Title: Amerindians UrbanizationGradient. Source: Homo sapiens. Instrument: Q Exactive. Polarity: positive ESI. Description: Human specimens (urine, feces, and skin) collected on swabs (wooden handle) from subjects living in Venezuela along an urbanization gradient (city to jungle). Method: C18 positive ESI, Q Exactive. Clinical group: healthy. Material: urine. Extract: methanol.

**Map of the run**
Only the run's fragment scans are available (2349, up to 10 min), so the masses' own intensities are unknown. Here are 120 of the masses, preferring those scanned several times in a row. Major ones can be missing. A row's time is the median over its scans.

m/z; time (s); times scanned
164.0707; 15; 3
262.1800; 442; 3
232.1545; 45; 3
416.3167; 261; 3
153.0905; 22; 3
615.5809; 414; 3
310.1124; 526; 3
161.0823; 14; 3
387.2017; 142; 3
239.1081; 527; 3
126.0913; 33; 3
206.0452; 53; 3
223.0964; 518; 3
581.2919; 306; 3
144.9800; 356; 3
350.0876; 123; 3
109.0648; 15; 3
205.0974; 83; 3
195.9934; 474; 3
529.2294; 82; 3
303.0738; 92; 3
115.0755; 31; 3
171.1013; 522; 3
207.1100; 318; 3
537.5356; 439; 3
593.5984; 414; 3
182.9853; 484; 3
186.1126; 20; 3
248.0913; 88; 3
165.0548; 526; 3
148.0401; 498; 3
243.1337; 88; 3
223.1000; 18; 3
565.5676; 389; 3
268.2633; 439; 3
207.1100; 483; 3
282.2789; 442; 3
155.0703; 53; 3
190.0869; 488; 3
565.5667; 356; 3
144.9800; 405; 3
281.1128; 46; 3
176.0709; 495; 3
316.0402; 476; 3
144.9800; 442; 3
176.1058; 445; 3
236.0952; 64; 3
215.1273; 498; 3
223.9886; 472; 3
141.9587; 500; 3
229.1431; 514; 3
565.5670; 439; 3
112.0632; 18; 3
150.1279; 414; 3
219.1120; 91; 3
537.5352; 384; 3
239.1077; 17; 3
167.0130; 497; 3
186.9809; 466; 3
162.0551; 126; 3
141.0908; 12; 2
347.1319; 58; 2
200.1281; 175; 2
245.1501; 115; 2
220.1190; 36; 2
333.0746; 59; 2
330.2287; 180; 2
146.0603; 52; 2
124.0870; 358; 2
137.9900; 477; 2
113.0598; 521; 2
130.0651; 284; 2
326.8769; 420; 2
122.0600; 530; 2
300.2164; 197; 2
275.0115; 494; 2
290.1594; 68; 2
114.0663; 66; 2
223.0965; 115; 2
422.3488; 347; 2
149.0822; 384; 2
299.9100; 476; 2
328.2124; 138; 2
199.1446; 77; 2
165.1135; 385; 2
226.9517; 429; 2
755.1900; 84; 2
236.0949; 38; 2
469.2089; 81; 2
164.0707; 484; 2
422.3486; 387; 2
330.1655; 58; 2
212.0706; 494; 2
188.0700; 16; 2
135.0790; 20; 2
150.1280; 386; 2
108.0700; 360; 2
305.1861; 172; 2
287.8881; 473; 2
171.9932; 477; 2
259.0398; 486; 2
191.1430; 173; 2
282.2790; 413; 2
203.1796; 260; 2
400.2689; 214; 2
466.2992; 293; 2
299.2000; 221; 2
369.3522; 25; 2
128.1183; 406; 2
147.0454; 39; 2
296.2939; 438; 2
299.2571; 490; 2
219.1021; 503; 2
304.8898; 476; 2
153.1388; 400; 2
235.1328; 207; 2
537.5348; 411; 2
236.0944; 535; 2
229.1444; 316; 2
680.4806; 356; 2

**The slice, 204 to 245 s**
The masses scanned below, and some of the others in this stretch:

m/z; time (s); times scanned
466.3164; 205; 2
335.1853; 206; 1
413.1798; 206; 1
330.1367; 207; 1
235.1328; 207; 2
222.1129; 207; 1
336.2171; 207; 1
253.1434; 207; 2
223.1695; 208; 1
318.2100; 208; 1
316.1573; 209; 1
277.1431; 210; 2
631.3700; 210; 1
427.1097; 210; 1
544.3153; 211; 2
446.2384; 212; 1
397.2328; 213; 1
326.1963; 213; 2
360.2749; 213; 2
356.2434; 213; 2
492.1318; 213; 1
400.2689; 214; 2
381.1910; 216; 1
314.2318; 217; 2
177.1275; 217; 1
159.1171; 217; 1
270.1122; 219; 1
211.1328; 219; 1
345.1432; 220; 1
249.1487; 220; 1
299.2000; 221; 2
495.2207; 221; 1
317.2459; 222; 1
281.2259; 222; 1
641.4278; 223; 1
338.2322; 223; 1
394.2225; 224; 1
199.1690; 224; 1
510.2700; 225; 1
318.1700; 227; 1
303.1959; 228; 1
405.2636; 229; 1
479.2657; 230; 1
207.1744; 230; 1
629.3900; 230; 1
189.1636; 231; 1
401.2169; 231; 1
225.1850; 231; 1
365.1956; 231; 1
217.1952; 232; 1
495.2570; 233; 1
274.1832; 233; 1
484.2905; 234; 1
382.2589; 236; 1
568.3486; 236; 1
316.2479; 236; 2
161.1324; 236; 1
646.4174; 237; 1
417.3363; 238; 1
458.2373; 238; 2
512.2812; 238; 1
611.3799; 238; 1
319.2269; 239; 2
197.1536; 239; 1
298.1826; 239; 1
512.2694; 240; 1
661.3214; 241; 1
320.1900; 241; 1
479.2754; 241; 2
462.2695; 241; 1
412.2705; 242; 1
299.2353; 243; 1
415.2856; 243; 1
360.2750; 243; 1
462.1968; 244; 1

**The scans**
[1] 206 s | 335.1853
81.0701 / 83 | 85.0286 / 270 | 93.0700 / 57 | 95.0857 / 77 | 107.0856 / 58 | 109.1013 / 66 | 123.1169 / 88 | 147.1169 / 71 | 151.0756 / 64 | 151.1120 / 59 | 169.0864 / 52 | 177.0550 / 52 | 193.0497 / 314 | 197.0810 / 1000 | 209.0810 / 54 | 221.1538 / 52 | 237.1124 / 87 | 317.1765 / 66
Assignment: The ion is C19H27O5+.
Peaks: m/z 81.0701 C6H9+ | m/z 85.0286 C4H5O2+ | m/z 93.0700 C7H9+ | m/z 95.0857 C7H11+ | m/z 107.0856 C8H11+ | m/z 109.1013 C8H13+ | m/z 123.1169 C9H15+ | m/z 147.1169 C11H15+ (loss of C8H12O5) | m/z 151.0756 C9H11O2+ (loss of C10H16O3) | m/z 151.1120 C10H15O+ (loss of C9H12O4) | m/z 169.0864 C9H13O3+ (loss of C10H14O2) | m/z 177.0550 C10H9O3+ (loss of C9H18O2) | m/z 193.0497 C10H9O4+ (loss of C9H18O) | m/z 197.0810 C10H13O4+ (loss of C9H14O) | m/z 209.0810 C11H13O4+ (loss of C8H14O) | m/z 221.1538 C14H21O2+ (loss of C5H6O3) | m/z 237.1124 C13H17O4+ (loss of C6H10O) | m/z 317.1765 C19H25O4+ (loss of H2O)

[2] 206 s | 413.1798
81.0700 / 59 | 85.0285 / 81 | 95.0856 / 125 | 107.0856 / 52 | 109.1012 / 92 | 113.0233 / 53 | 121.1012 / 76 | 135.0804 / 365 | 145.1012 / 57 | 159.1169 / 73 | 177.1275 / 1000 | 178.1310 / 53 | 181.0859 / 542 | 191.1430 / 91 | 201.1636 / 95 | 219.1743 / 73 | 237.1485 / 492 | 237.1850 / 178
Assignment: Formula only (level 4): C20H28O9, [M+H]+.
Peaks: m/z 81.0700 C6H9+ | m/z 85.0285 C4H5O2+ | m/z 95.0856 C7H11+ | m/z 107.0856 C8H11+ | m/z 109.1012 C8H13+ | m/z 113.0233 C5H5O3+ | m/z 121.1012 C9H13+ | m/z 135.0804 C9H11O+ | m/z 145.1012 C11H13+ | m/z 159.1169 C12H15+ | m/z 177.1275 C12H17O+ | m/z 181.0859 C10H13O3+ | m/z 191.1430 C13H19O+ | m/z 201.1636 C15H21+ | m/z 219.1743 C15H23O+ (loss of C5H6O8) | m/z 237.1485 C14H21O3+ (loss of C6H8O6) | m/z 237.1850 C15H25O2+ (loss of C5H4O7)

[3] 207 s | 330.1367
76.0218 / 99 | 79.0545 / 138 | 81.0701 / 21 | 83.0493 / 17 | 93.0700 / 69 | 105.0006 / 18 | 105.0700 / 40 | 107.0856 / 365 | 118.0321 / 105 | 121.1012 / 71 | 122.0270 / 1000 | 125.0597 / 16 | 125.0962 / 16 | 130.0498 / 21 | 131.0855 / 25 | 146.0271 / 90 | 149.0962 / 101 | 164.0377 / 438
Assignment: Likely formula C15H23NO5S ([M+H]+, ion C15H24NO5S+).
Peaks: m/z 76.0218 C2H6NS+ | m/z 79.0545 C6H7+ | m/z 93.0700 C7H9+ | m/z 107.0856 C8H11+ | m/z 118.0321 C4H8NOS+ | m/z 121.1012 C9H13+ | m/z 122.0270 C3H8NO2S+ | m/z 146.0271 C5H8NO2S+ (loss of C10H16O3) | m/z 149.0962 C10H13O+ (loss of C5H11NO4S) | m/z 164.0377 C5H10NO3S+ (loss of C10H14O2)

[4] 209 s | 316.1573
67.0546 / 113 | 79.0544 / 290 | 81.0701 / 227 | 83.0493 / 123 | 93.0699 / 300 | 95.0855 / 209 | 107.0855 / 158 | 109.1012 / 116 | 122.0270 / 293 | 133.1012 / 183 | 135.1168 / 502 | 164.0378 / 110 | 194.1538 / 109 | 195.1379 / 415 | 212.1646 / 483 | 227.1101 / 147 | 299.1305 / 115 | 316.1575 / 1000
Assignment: Ion formula probably C15H26NO4S+.
Peaks: m/z 67.0546 C5H7+ | m/z 79.0544 C6H7+ | m/z 81.0701 C6H9+ | m/z 83.0493 C5H7O+ | m/z 93.0699 C7H9+ | m/z 95.0855 C7H11+ | m/z 107.0855 C8H11+ | m/z 109.1012 C8H13+ | m/z 122.0270 C3H8NO2S+ (loss of C12H18O2) | m/z 133.1012 C10H13+ (loss of C5H13NO4S) | m/z 135.1168 C10H15+ (loss of C5H11NO4S) | m/z 164.0378 C5H10NO3S+ (loss of C10H16O) | m/z 194.1538 C12H20NO+ (loss of C3H6O3S) | m/z 195.1379 C12H19O2+ (loss of C3H7NO2S) | m/z 212.1646 C12H22NO2+ (loss of C3H4O2S) | m/z 227.1101 C12H19O2S+ (loss of C3H7NO2) | m/z 299.1305 C15H23O4S+ (loss of NH3) | m/z 316.1575 precursor

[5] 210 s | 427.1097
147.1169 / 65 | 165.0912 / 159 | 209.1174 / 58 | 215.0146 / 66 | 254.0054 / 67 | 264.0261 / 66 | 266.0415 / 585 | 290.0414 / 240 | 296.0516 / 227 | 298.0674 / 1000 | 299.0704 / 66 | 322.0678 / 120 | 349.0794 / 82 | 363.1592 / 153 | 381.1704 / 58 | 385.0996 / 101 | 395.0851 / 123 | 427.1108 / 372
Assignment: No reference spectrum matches. Ranked ion formulas (unconfirmed): C16H19N4O10+ 0.29. Precursor loses CH4O to 395.0851, C2H2O to 385.0996, C5H7NO3 to 298.0674. By mass alone: 147.1169 C11H15+.

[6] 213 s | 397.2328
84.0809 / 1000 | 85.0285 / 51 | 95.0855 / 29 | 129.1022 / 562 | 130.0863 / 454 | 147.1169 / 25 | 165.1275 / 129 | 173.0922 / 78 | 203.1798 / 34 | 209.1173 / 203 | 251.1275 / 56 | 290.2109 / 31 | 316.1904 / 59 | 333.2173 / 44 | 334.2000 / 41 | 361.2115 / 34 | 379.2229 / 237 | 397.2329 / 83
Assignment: Likely formula C20H32N2O6 ([M+H]+, ion C20H33N2O6+).
Peaks: m/z 84.0809 C5H10N+ | m/z 85.0285 C4H5O2+ | m/z 129.1022 C6H13N2O+ | m/z 130.0863 C6H12NO2+ | m/z 165.1275 C11H17O+ | m/z 173.0922 C7H13N2O3+ | m/z 209.1173 C12H17O3+ (loss of C8H16N2O3) | m/z 251.1275 C14H19O4+ (loss of C6H14N2O2) | m/z 316.1904 C19H26NO3+ | m/z 333.2173 C19H29N2O3+ (loss of CH2O2 + H2O) | m/z 334.2000 C19H28NO4+ (loss of CH5NO2) | m/z 379.2229 C20H31N2O5+ (loss of H2O) | m/z 397.2329 precursor

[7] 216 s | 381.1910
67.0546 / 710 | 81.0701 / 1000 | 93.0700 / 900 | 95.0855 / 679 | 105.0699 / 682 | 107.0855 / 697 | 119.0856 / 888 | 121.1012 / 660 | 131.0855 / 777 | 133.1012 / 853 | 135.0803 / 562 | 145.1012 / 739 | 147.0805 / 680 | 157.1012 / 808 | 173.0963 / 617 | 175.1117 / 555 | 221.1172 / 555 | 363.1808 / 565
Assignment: Likely formula C20H28O7 ([M+H]+, ion C20H29O7+).
Peaks: m/z 67.0546 C5H7+ | m/z 81.0701 C6H9+ | m/z 93.0700 C7H9+ | m/z 95.0855 C7H11+ | m/z 105.0699 C8H9+ | m/z 107.0855 C8H11+ | m/z 119.0856 C9H11+ | m/z 121.1012 C9H13+ | m/z 131.0855 C10H11+ | m/z 133.1012 C10H13+ | m/z 135.0803 C9H11O+ | m/z 145.1012 C11H13+ | m/z 147.0805 C10H11O+ | m/z 157.1012 C12H13+ | m/z 173.0963 C12H13O+ | m/z 175.1117 C12H15O+ | m/z 221.1172 C13H17O3+ (loss of C7H12O4) | m/z 363.1808 C20H27O6+ (loss of H2O)

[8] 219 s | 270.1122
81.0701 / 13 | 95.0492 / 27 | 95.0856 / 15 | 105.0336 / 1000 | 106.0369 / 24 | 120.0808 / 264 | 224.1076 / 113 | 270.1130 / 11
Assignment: Likely N-Benzoyl-l-phenylalanine, O=C(NC(Cc1ccccc1)C(=O)O)c1ccccc1 (C16H15NO3, [M+H]+).
Peaks: m/z 105.0336 C7H5O+ benzoyl | m/z 120.0808 C8H10N+ phenylalanine immonium | m/z 224.1076 C15H14NO+ (loss of CH2O2) | m/z 270.1130 precursor
Structure candidates for C16H15NO3 [M+H]+, most likely first: N-Benzoyl-l-phenylalanine, O=C(NC(Cc1ccccc1)C(=O)O)c1ccccc1 0.86 | none of these 0.14

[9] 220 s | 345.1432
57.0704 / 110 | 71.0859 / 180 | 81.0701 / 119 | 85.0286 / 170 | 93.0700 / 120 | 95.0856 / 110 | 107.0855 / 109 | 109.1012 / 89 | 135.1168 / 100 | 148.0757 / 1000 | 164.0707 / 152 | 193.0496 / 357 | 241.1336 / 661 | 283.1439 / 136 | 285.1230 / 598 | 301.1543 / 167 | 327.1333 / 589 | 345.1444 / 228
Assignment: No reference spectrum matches. Ranked ion formulas (unconfirmed): C18H21N2O5+ 0.66. Top candidate: [M+H]+ of C18H20N2O5. Assuming C18H21N2O5+: assigned product ions: 327.1333 C18H19N2O4+, 301.1543 C17H21N2O3+, 285.1230 C16H17N2O3+, 283.1439 C17H19N2O2+, 241.1336 C15H17N2O+, 193.0496 C10H9O4+, 164.0707 C9H10NO2+, 148.0757 C9H10NO+, 135.1168 C10H15+, 109.1012 C8H13+, 107.0855 C8H11+, 95.0856 C7H11+, 93.0700 C7H9+, 85.0286 C4H5O2+, 81.0701 C6H9+, 71.0859 C5H11+, 57.0704 C4H9+. Precursor loses H2O to 327.1333, CO2 to 301.1543, C2H4O2 to 285.1230.

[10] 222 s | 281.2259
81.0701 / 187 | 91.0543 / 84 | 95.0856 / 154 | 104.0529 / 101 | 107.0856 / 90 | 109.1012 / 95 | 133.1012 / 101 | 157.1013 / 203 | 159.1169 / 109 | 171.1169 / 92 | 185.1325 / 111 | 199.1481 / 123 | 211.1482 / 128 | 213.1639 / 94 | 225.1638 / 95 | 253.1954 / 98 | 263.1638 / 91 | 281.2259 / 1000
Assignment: The ion is C21H29+.
Peaks: m/z 81.0701 C6H9+ | m/z 91.0543 C7H7+ (loss of C14H22) | m/z 95.0856 C7H11+ (loss of C14H18) | m/z 107.0856 C8H11+ (loss of C13H18) | m/z 109.1012 C8H13+ (loss of C13H16) | m/z 133.1012 C10H13+ (loss of C11H16) | m/z 157.1013 C12H13+ (loss of C9H16) | m/z 159.1169 C12H15+ (loss of C9H14) | m/z 171.1169 C13H15+ (loss of C8H14) | m/z 185.1325 C14H17+ (loss of C7H12) | m/z 199.1481 C15H19+ (loss of C6H10) | m/z 211.1482 C16H19+ (loss of C5H10) | m/z 213.1639 C16H21+ (loss of C5H8) | m/z 225.1638 C17H21+ (loss of C4H8) | m/z 253.1954 C19H25+ (loss of C2H4) | m/z 281.2259 precursor

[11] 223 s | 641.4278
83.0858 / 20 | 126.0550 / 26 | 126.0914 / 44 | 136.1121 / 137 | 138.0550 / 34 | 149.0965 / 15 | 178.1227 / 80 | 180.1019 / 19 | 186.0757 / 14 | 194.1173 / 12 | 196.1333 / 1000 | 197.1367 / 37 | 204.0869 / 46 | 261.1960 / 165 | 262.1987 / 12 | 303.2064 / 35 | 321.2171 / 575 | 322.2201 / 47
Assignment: The ion at 321.2171 would be the monomer if this is a proton-bound dimer. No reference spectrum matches. Ranked ion formulas (unconfirmed): C36H57N4O6+ 0.09. By mass alone: 136.1121 C9H14N+.

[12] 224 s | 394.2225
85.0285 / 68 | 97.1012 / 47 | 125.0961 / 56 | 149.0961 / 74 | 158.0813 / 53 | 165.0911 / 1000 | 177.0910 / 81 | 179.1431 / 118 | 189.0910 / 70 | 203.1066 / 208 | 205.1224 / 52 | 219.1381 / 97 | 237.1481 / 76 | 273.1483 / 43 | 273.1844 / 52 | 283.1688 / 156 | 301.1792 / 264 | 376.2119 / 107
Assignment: Likely formula C21H31NO6 ([M+H]+, ion C21H32NO6+).
Peaks: m/z 85.0285 C4H5O2+ | m/z 97.1012 C7H13+ | m/z 125.0961 C8H13O+ | m/z 149.0961 C10H13O+ | m/z 158.0813 C7H12NO3+ | m/z 165.0911 C10H13O2+ | m/z 177.0910 C11H13O2+ | m/z 179.1431 C12H19O+ | m/z 189.0910 C12H13O2+ | m/z 203.1066 C13H15O2+ (loss of C8H17NO4) | m/z 205.1224 C13H17O2+ (loss of C8H15NO4) | m/z 219.1381 C14H19O2+ (loss of C7H13NO4) | m/z 237.1481 C14H21O3+ (loss of C7H11NO3) | m/z 273.1483 C17H21O3+ (loss of C4H11NO3) | m/z 273.1844 C18H25O2+ (loss of C3H7NO4) | m/z 283.1688 C19H23O2+ | m/z 301.1792 C19H25O3+ (loss of C2H7NO3) | m/z 376.2119 C21H30NO5+ (loss of H2O)

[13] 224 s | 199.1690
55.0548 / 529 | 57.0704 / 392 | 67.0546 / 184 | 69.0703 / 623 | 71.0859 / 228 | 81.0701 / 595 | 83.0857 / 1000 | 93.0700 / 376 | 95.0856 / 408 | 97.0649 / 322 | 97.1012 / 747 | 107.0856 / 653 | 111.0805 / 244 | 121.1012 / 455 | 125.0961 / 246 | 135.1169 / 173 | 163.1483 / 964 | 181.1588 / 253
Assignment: The ion is C12H23O2+.
Peaks: m/z 55.0548 C4H7+ (loss of C8H16O2) | m/z 57.0704 C4H9+ (loss of C8H14O2) | m/z 67.0546 C5H7+ (loss of C7H16O2) | m/z 69.0703 C5H9+ (loss of C7H14O2) | m/z 71.0859 C5H11+ (loss of C7H12O2) | m/z 81.0701 C6H9+ (loss of C6H14O2) | m/z 83.0857 C6H11+ (loss of C6H12O2) | m/z 93.0700 C7H9+ | m/z 95.0856 C7H11+ (loss of C5H12O2) | m/z 97.0649 C6H9O+ (loss of C6H14O) | m/z 97.1012 C7H13+ (loss of C5H10O2) | m/z 107.0856 C8H11+ | m/z 111.0805 C7H11O+ (loss of C5H12O) | m/z 121.1012 C9H13+ | m/z 125.0961 C8H13O+ (loss of C4H10O) | m/z 135.1169 C10H15+ | m/z 163.1483 C12H19+ (loss of 2 H2O) | m/z 181.1588 C12H21O+ (loss of H2O)

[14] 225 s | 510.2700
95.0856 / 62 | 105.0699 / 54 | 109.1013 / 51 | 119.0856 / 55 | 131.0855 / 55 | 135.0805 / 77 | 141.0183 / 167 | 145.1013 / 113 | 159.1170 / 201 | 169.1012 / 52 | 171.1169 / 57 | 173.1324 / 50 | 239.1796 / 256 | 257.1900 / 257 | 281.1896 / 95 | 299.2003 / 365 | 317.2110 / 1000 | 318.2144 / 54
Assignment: Likely formula C26H36O9 ([M+NH4]+, ion C26H40NO9+).
Peaks: m/z 95.0856 C7H11+ | m/z 105.0699 C8H9+ | m/z 109.1013 C8H13+ | m/z 119.0856 C9H11+ | m/z 131.0855 C10H11+ | m/z 135.0805 C9H11O+ | m/z 141.0183 C6H5O4+ | m/z 145.1013 C11H13+ | m/z 159.1170 C12H15+ | m/z 169.1012 C13H13+ | m/z 171.1169 C13H15+ | m/z 173.1324 C13H17+ | m/z 239.1796 C18H23+ | m/z 257.1900 C18H25O+ | m/z 281.1896 C20H25O+ | m/z 299.2003 C20H27O2+ | m/z 317.2110 C20H29O3+ (loss of C6H11NO6)

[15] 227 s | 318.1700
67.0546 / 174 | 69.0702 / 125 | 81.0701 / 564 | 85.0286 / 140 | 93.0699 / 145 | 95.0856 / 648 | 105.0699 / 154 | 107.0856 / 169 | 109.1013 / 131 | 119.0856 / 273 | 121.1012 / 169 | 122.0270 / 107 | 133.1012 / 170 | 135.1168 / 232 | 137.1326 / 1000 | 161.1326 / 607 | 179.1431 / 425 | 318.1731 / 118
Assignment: Formula only (level 4): ion C18H24NO4+; adduct uncertain.
Peaks: m/z 67.0546 C5H7+ | m/z 69.0702 C5H9+ | m/z 81.0701 C6H9+ | m/z 85.0286 C4H5O2+ | m/z 93.0699 C7H9+ | m/z 95.0856 C7H11+ | m/z 105.0699 C8H9+ | m/z 107.0856 C8H11+ | m/z 109.1013 C8H13+ | m/z 119.0856 C9H11+ (loss of C9H13NO4) | m/z 121.1012 C9H13+ (loss of C9H11NO4) | m/z 133.1012 C10H13+ (loss of C8H11NO4) | m/z 135.1168 C10H15+ (loss of C8H9NO4) | m/z 137.1326 C10H17+ (loss of C8H7NO4) | m/z 161.1326 C12H17+ (loss of C6H7NO4) | m/z 179.1431 C12H19O+ (loss of C6H5NO3) | m/z 318.1731 precursor

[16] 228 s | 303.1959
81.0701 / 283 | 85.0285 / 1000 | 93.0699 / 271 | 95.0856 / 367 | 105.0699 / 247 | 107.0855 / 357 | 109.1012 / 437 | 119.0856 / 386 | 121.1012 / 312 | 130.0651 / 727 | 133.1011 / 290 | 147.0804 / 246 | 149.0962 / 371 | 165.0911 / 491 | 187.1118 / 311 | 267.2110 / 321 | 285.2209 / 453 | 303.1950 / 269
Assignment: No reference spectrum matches. No formula scored well. By mass alone: 149.0962 C10H13O+, 133.1011 C10H13+, 121.1012 C9H13+, 119.0856 C9H11+, 109.1012 C8H13+, 107.0855 C8H11+, 105.0699 C8H9+, 95.0856 C7H11+, 93.0699 C7H9+, 85.0285 C4H5O2+, 81.0701 C6H9+.

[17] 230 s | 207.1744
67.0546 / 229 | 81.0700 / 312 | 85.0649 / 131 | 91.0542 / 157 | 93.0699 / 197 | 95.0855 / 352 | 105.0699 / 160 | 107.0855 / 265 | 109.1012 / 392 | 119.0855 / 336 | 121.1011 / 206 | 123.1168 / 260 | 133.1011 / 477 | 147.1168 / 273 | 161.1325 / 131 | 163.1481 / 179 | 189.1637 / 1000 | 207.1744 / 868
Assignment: The ion is C14H23O+.
Peaks: m/z 67.0546 C5H7+ (loss of C9H16O) | m/z 81.0700 C6H9+ (loss of C8H14O) | m/z 85.0649 C5H9O+ (loss of C9H14) | m/z 91.0542 C7H7+ (loss of C7H16O) | m/z 93.0699 C7H9+ (loss of C7H14O) | m/z 95.0855 C7H11+ (loss of C7H12O) | m/z 105.0699 C8H9+ (loss of C6H14O) | m/z 107.0855 C8H11+ (loss of C6H12O) | m/z 109.1012 C8H13+ (loss of C6H10O) | m/z 119.0855 C9H11+ (loss of C5H12O) | m/z 121.1011 C9H13+ (loss of C5H10O) | m/z 123.1168 C9H15+ (loss of C5H8O) | m/z 133.1011 C10H13+ (loss of C4H10O) | m/z 147.1168 C11H15+ (loss of C3H8O) | m/z 161.1325 C12H17+ (loss of C2H6O) | m/z 163.1481 C12H19+ (loss of C2H4O) | m/z 189.1637 C14H21+ (loss of H2O) | m/z 207.1744 precursor

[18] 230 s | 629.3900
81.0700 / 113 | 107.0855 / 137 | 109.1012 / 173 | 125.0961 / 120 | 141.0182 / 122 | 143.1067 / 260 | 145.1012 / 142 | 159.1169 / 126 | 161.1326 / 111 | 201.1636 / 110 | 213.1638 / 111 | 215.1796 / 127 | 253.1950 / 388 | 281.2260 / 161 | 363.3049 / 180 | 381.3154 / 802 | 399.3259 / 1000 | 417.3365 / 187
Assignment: Likely formula C33H56O11 ([M+H]+, ion C33H57O11+).
Peaks: m/z 81.0700 C6H9+ | m/z 107.0855 C8H11+ | m/z 109.1012 C8H13+ | m/z 125.0961 C8H13O+ | m/z 141.0182 C6H5O4+ | m/z 143.1067 C8H15O2+ | m/z 145.1012 C11H13+ | m/z 159.1169 C12H15+ | m/z 161.1326 C12H17+ | m/z 201.1636 C15H21+ | m/z 213.1638 C16H21+ | m/z 215.1796 C16H23+ | m/z 253.1950 C19H25+ | m/z 281.2260 C21H29+ | m/z 399.3259 C27H43O2+ | m/z 417.3365 C27H45O3+

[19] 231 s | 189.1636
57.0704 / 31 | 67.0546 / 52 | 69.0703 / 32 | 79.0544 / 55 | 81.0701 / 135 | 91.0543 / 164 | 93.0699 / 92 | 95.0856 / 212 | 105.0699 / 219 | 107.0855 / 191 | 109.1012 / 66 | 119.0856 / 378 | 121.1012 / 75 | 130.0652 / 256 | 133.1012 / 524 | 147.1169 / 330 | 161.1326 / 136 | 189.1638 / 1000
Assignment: The ion is C14H21+.
Peaks: m/z 57.0704 C4H9+ (loss of C10H12) | m/z 67.0546 C5H7+ (loss of C9H14) | m/z 69.0703 C5H9+ (loss of C9H12) | m/z 79.0544 C6H7+ (loss of C8H14) | m/z 81.0701 C6H9+ (loss of C8H12) | m/z 91.0543 C7H7+ (loss of C7H14) | m/z 93.0699 C7H9+ (loss of C7H12) | m/z 95.0856 C7H11+ (loss of C7H10) | m/z 105.0699 C8H9+ (loss of C6H12) | m/z 107.0855 C8H11+ (loss of C6H10) | m/z 109.1012 C8H13+ (loss of C6H8) | m/z 119.0856 C9H11+ (loss of C5H10) | m/z 121.1012 C9H13+ (loss of C5H8) | m/z 133.1012 C10H13+ (loss of C4H8) | m/z 147.1169 C11H15+ (loss of C3H6) | m/z 161.1326 C12H17+ (loss of C2H4) | m/z 189.1638 precursor

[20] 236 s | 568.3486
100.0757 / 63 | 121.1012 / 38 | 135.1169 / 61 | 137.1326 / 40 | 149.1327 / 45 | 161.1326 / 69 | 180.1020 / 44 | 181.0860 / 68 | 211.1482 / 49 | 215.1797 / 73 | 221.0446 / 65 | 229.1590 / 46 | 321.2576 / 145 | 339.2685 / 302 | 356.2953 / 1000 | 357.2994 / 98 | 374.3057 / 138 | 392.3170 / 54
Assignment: Likely formula C30H49NO9 ([M+H]+, ion C30H50NO9+).
Peaks: m/z 100.0757 C5H10NO+ | m/z 135.1169 C10H15+ | m/z 137.1326 C10H17+ | m/z 149.1327 C11H17+ | m/z 161.1326 C12H17+ | m/z 180.1020 C10H14NO2+ | m/z 181.0860 C10H13O3+ | m/z 211.1482 C16H19+ | m/z 215.1797 C16H23+ | m/z 221.0446 C11H9O5+ | m/z 229.1590 C16H21O+ | m/z 339.2685 C24H35O+ | m/z 356.2953 C24H38NO+ | m/z 374.3057 C24H40NO2+ (loss of C6H10O7) | m/z 392.3170 C24H42NO3+ (loss of C6H8O6)
Structure candidates for C30H49NO9 [M+H]+, most likely first: CC(CCC(N)=O)C1CCC2C3CCC4CC(OC5OC(C(=O)O)C(O)C(O)C5O)CCC4(C)C3CC(O)C12C (in silico) 0.20 | none of these 0.80

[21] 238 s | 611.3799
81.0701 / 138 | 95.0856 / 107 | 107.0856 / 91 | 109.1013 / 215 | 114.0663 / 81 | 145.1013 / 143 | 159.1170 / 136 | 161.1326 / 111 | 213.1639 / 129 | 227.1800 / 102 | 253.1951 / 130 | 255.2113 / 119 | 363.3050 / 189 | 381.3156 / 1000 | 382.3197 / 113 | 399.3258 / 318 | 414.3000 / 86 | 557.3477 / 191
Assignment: The ion is C33H55O10+.
Peaks: m/z 81.0701 C6H9+ | m/z 95.0856 C7H11+ | m/z 107.0856 C8H11+ | m/z 109.1013 C8H13+ | m/z 145.1013 C11H13+ | m/z 159.1170 C12H15+ | m/z 161.1326 C12H17+ | m/z 213.1639 C16H21+ | m/z 227.1800 C17H23+ | m/z 253.1951 C19H25+ | m/z 255.2113 C19H27+ | m/z 381.3156 C27H41O+ | m/z 399.3258 C27H43O2+ | m/z 557.3477 C33H49O7+ (loss of 3 H2O)

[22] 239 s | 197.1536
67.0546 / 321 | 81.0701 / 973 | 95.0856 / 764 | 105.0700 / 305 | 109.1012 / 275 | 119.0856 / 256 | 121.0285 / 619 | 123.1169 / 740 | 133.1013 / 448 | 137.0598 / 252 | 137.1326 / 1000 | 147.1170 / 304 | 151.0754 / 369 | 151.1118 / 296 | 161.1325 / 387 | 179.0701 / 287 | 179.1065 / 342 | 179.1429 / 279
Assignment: The ion is C12H21O2+.
Peaks: m/z 67.0546 C5H7+ (loss of C7H14O2) | m/z 81.0701 C6H9+ (loss of C6H12O2) | m/z 95.0856 C7H11+ (loss of C5H10O2) | m/z 105.0700 C8H9+ | m/z 109.1012 C8H13+ (loss of C4H8O2) | m/z 119.0856 C9H11+ | m/z 123.1169 C9H15+ (loss of C3H6O2) | m/z 133.1013 C10H13+ | m/z 137.1326 C10H17+ (loss of C2H4O2) | m/z 147.1170 C11H15+ | m/z 151.1118 C10H15O+ (loss of C2H6O) | m/z 161.1325 C12H17+ (loss of 2 H2O) | m/z 179.1429 C12H19O+ (loss of H2O)

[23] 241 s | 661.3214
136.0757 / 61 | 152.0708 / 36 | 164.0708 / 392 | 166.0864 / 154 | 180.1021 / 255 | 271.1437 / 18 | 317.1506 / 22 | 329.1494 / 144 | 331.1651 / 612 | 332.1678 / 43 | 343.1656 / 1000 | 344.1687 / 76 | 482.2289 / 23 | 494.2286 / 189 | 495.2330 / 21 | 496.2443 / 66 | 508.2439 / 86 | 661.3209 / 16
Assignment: The ion is C36H45N4O8+.
Peaks: m/z 136.0757 C8H10NO+ | m/z 164.0708 C9H10NO2+ | m/z 166.0864 C9H12NO2+ | m/z 180.1021 C10H14NO2+ | m/z 329.1494 C18H21N2O4+ | m/z 331.1651 C18H23N2O4+ | m/z 343.1656 C19H23N2O4+ | m/z 494.2286 C27H32N3O6+ (loss of C9H13NO2) | m/z 496.2443 C27H34N3O6+ (loss of C9H11NO2) | m/z 508.2439 C28H34N3O6+ (loss of C8H11NO2) | m/z 661.3209 precursor

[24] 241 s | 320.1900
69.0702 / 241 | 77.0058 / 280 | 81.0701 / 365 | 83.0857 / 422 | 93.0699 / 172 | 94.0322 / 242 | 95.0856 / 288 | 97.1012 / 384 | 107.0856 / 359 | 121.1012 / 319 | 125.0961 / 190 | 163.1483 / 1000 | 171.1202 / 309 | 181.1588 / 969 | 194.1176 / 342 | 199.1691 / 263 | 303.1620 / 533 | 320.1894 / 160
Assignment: Likely formula C15H29NO4S ([M+H]+, ion C15H30NO4S+).
Peaks: m/z 69.0702 C5H9+ | m/z 77.0058 C2H5OS+ | m/z 81.0701 C6H9+ | m/z 83.0857 C6H11+ | m/z 93.0699 C7H9+ | m/z 94.0322 C2H8NOS+ | m/z 95.0856 C7H11+ | m/z 97.1012 C7H13+ | m/z 107.0856 C8H11+ | m/z 121.1012 C9H13+ | m/z 125.0961 C8H13O+ (loss of C7H17NO3S) | m/z 163.1483 C12H19+ | m/z 171.1202 C10H19S+ (loss of C5H11NO4) | m/z 181.1588 C12H21O+ (loss of C3H9NO3S) | m/z 199.1691 C12H23O2+ (loss of C3H7NO2S) | m/z 303.1620 C15H27O4S+ (loss of NH3) | m/z 320.1894 precursor
Structure candidates for C15H29NO4S [M+H]+, most likely first: CCCCCCCCCC(CC(=O)O)SCC(N)C(=O)O (in silico) 0.18 | none of these 0.82

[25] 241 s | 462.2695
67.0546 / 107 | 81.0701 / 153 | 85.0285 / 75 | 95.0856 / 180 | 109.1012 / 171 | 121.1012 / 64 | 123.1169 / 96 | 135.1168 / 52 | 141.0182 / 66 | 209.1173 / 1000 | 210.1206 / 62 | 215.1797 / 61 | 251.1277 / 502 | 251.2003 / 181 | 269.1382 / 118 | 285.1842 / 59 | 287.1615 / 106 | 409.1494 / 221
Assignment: Likely formula C22H36O9 ([M+NH4]+, ion C22H40NO9+).
Peaks: m/z 67.0546 C5H7+ | m/z 81.0701 C6H9+ | m/z 85.0285 C4H5O2+ | m/z 95.0856 C7H11+ | m/z 109.1012 C8H13+ | m/z 121.1012 C9H13+ | m/z 123.1169 C9H15+ | m/z 135.1168 C10H15+ | m/z 141.0182 C6H5O4+ | m/z 209.1173 C12H17O3+ | m/z 215.1797 C16H23+ | m/z 251.1277 C14H19O4+ | m/z 251.2003 C16H27O2+ | m/z 269.1382 C14H21O5+ (loss of C8H19NO4) | m/z 285.1842 C19H25O2+

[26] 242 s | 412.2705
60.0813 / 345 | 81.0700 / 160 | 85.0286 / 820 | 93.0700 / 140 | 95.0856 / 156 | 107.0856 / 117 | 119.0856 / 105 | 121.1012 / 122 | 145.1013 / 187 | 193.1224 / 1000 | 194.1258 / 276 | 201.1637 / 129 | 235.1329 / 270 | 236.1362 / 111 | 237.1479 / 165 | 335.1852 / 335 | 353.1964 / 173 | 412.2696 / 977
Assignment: acylcarnitine; CAR 15:3;O2; C22H37NO6; [M+H]+. Only the carbons, unsaturation and extra oxygens of the chain are known.
Peaks: m/z 60.0813 C3H10N+ | m/z 81.0700 C6H9+ | m/z 85.0286 C4H5O2+ | m/z 93.0700 C7H9+ | m/z 95.0856 C7H11+ | m/z 107.0856 C8H11+ | m/z 119.0856 C9H11+ | m/z 121.1012 C9H13+ | m/z 145.1013 C11H13+ | m/z 193.1224 C12H17O2+ | m/z 201.1637 C15H21+ | m/z 235.1329 C14H19O3+ (loss of C8H19NO3) | m/z 237.1479 C14H21O3+ (loss of C8H17NO3) | m/z 335.1852 C19H27O5+ | m/z 353.1964 C19H29O6+ (loss of C3H9N) | m/z 412.2696 precursor

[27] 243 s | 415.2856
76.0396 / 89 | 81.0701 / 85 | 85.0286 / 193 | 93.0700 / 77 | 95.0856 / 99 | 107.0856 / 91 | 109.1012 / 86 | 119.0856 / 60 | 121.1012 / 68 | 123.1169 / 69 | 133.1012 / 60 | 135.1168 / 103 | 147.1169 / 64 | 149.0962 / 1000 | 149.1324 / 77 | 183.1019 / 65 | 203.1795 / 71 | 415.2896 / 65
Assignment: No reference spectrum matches. Ranked ion formulas (unconfirmed): C26H39O4+ 0.27. By mass alone: 149.1324 C11H17+, 149.0962 C10H13O+, 147.1169 C11H15+, 135.1168 C10H15+, 133.1012 C10H13+, 123.1169 C9H15+, 121.1012 C9H13+, 119.0856 C9H11+, 109.1012 C8H13+, 107.0856 C8H11+, 95.0856 C7H11+, 93.0700 C7H9+, 85.0286 C4H5O2+, 81.0701 C6H9+, 76.0396 C2H6NO2+.

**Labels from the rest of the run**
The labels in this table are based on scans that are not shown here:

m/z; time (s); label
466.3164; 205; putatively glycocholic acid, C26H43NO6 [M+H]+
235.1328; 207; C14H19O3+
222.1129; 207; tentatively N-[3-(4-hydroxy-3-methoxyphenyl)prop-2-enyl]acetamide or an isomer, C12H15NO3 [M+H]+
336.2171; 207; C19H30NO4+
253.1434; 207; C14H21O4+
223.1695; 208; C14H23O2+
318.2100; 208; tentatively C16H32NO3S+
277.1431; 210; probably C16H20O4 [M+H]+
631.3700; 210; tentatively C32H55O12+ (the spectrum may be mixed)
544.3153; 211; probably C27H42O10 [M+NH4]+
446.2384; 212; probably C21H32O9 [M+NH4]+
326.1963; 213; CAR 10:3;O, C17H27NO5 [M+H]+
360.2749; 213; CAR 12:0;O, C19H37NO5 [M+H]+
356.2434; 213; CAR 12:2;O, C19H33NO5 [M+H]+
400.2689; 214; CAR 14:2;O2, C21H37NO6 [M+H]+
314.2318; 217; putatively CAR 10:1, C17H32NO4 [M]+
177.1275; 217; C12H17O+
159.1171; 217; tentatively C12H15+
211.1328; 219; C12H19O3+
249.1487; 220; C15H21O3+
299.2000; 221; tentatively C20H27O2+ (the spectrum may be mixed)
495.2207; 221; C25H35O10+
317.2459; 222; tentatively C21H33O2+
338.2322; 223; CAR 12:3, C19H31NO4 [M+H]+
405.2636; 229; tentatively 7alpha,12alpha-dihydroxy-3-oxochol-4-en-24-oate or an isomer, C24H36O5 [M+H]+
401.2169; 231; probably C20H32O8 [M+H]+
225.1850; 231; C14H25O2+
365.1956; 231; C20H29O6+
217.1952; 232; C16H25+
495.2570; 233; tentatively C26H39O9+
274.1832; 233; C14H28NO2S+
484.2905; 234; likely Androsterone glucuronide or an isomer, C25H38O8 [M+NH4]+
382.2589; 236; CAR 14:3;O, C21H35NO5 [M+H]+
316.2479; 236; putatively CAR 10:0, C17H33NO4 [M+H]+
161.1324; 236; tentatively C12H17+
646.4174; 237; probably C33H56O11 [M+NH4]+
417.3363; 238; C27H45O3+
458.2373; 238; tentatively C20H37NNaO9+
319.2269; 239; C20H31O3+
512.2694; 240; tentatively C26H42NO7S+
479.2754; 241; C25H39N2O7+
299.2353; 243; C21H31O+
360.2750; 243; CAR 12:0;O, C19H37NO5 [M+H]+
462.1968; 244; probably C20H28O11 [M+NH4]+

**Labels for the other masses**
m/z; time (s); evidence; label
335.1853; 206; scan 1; C19H27O5+
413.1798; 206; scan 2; probably C20H28O9 [M+H]+
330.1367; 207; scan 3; probably C15H23NO5S [M+H]+
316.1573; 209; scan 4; tentatively C15H26NO4S+
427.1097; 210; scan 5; unknown
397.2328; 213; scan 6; probably C20H32N2O6 [M+H]+
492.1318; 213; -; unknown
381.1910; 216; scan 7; probably C20H28O7 [M+H]+
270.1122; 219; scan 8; likely N-Benzoyl-l-phenylalanine, C16H15NO3 [M+H]+
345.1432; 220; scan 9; unknown
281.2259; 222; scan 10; C21H29+
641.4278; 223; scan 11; unknown
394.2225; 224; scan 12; probably C21H31NO6 [M+H]+
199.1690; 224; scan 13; C12H23O2+
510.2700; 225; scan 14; probably C26H36O9 [M+NH4]+
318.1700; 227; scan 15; C18H24NO4+
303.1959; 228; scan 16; unknown
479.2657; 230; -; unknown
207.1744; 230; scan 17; C14H23O+
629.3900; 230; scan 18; probably C33H56O11 [M+H]+
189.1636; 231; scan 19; C14H21+
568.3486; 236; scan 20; probably C30H49NO9 [M+H]+
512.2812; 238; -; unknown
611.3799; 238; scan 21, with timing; probably [M+H-H2O]+ of the molecule that gives 646.4174 (C33H56O11)
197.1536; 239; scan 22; C12H21O2+
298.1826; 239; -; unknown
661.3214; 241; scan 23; C36H45N4O8+
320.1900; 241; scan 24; probably C15H29NO4S [M+H]+
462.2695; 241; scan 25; probably C22H36O9 [M+NH4]+
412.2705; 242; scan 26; CAR 15:3;O2, C22H37NO6 [M+H]+
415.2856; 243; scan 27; unknown

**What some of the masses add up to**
- At 237 s, 2 masses probably come from one molecule, C33H56O11: 646.4174 [M+NH4]+ and 611.3799 [M+H-H2O]+.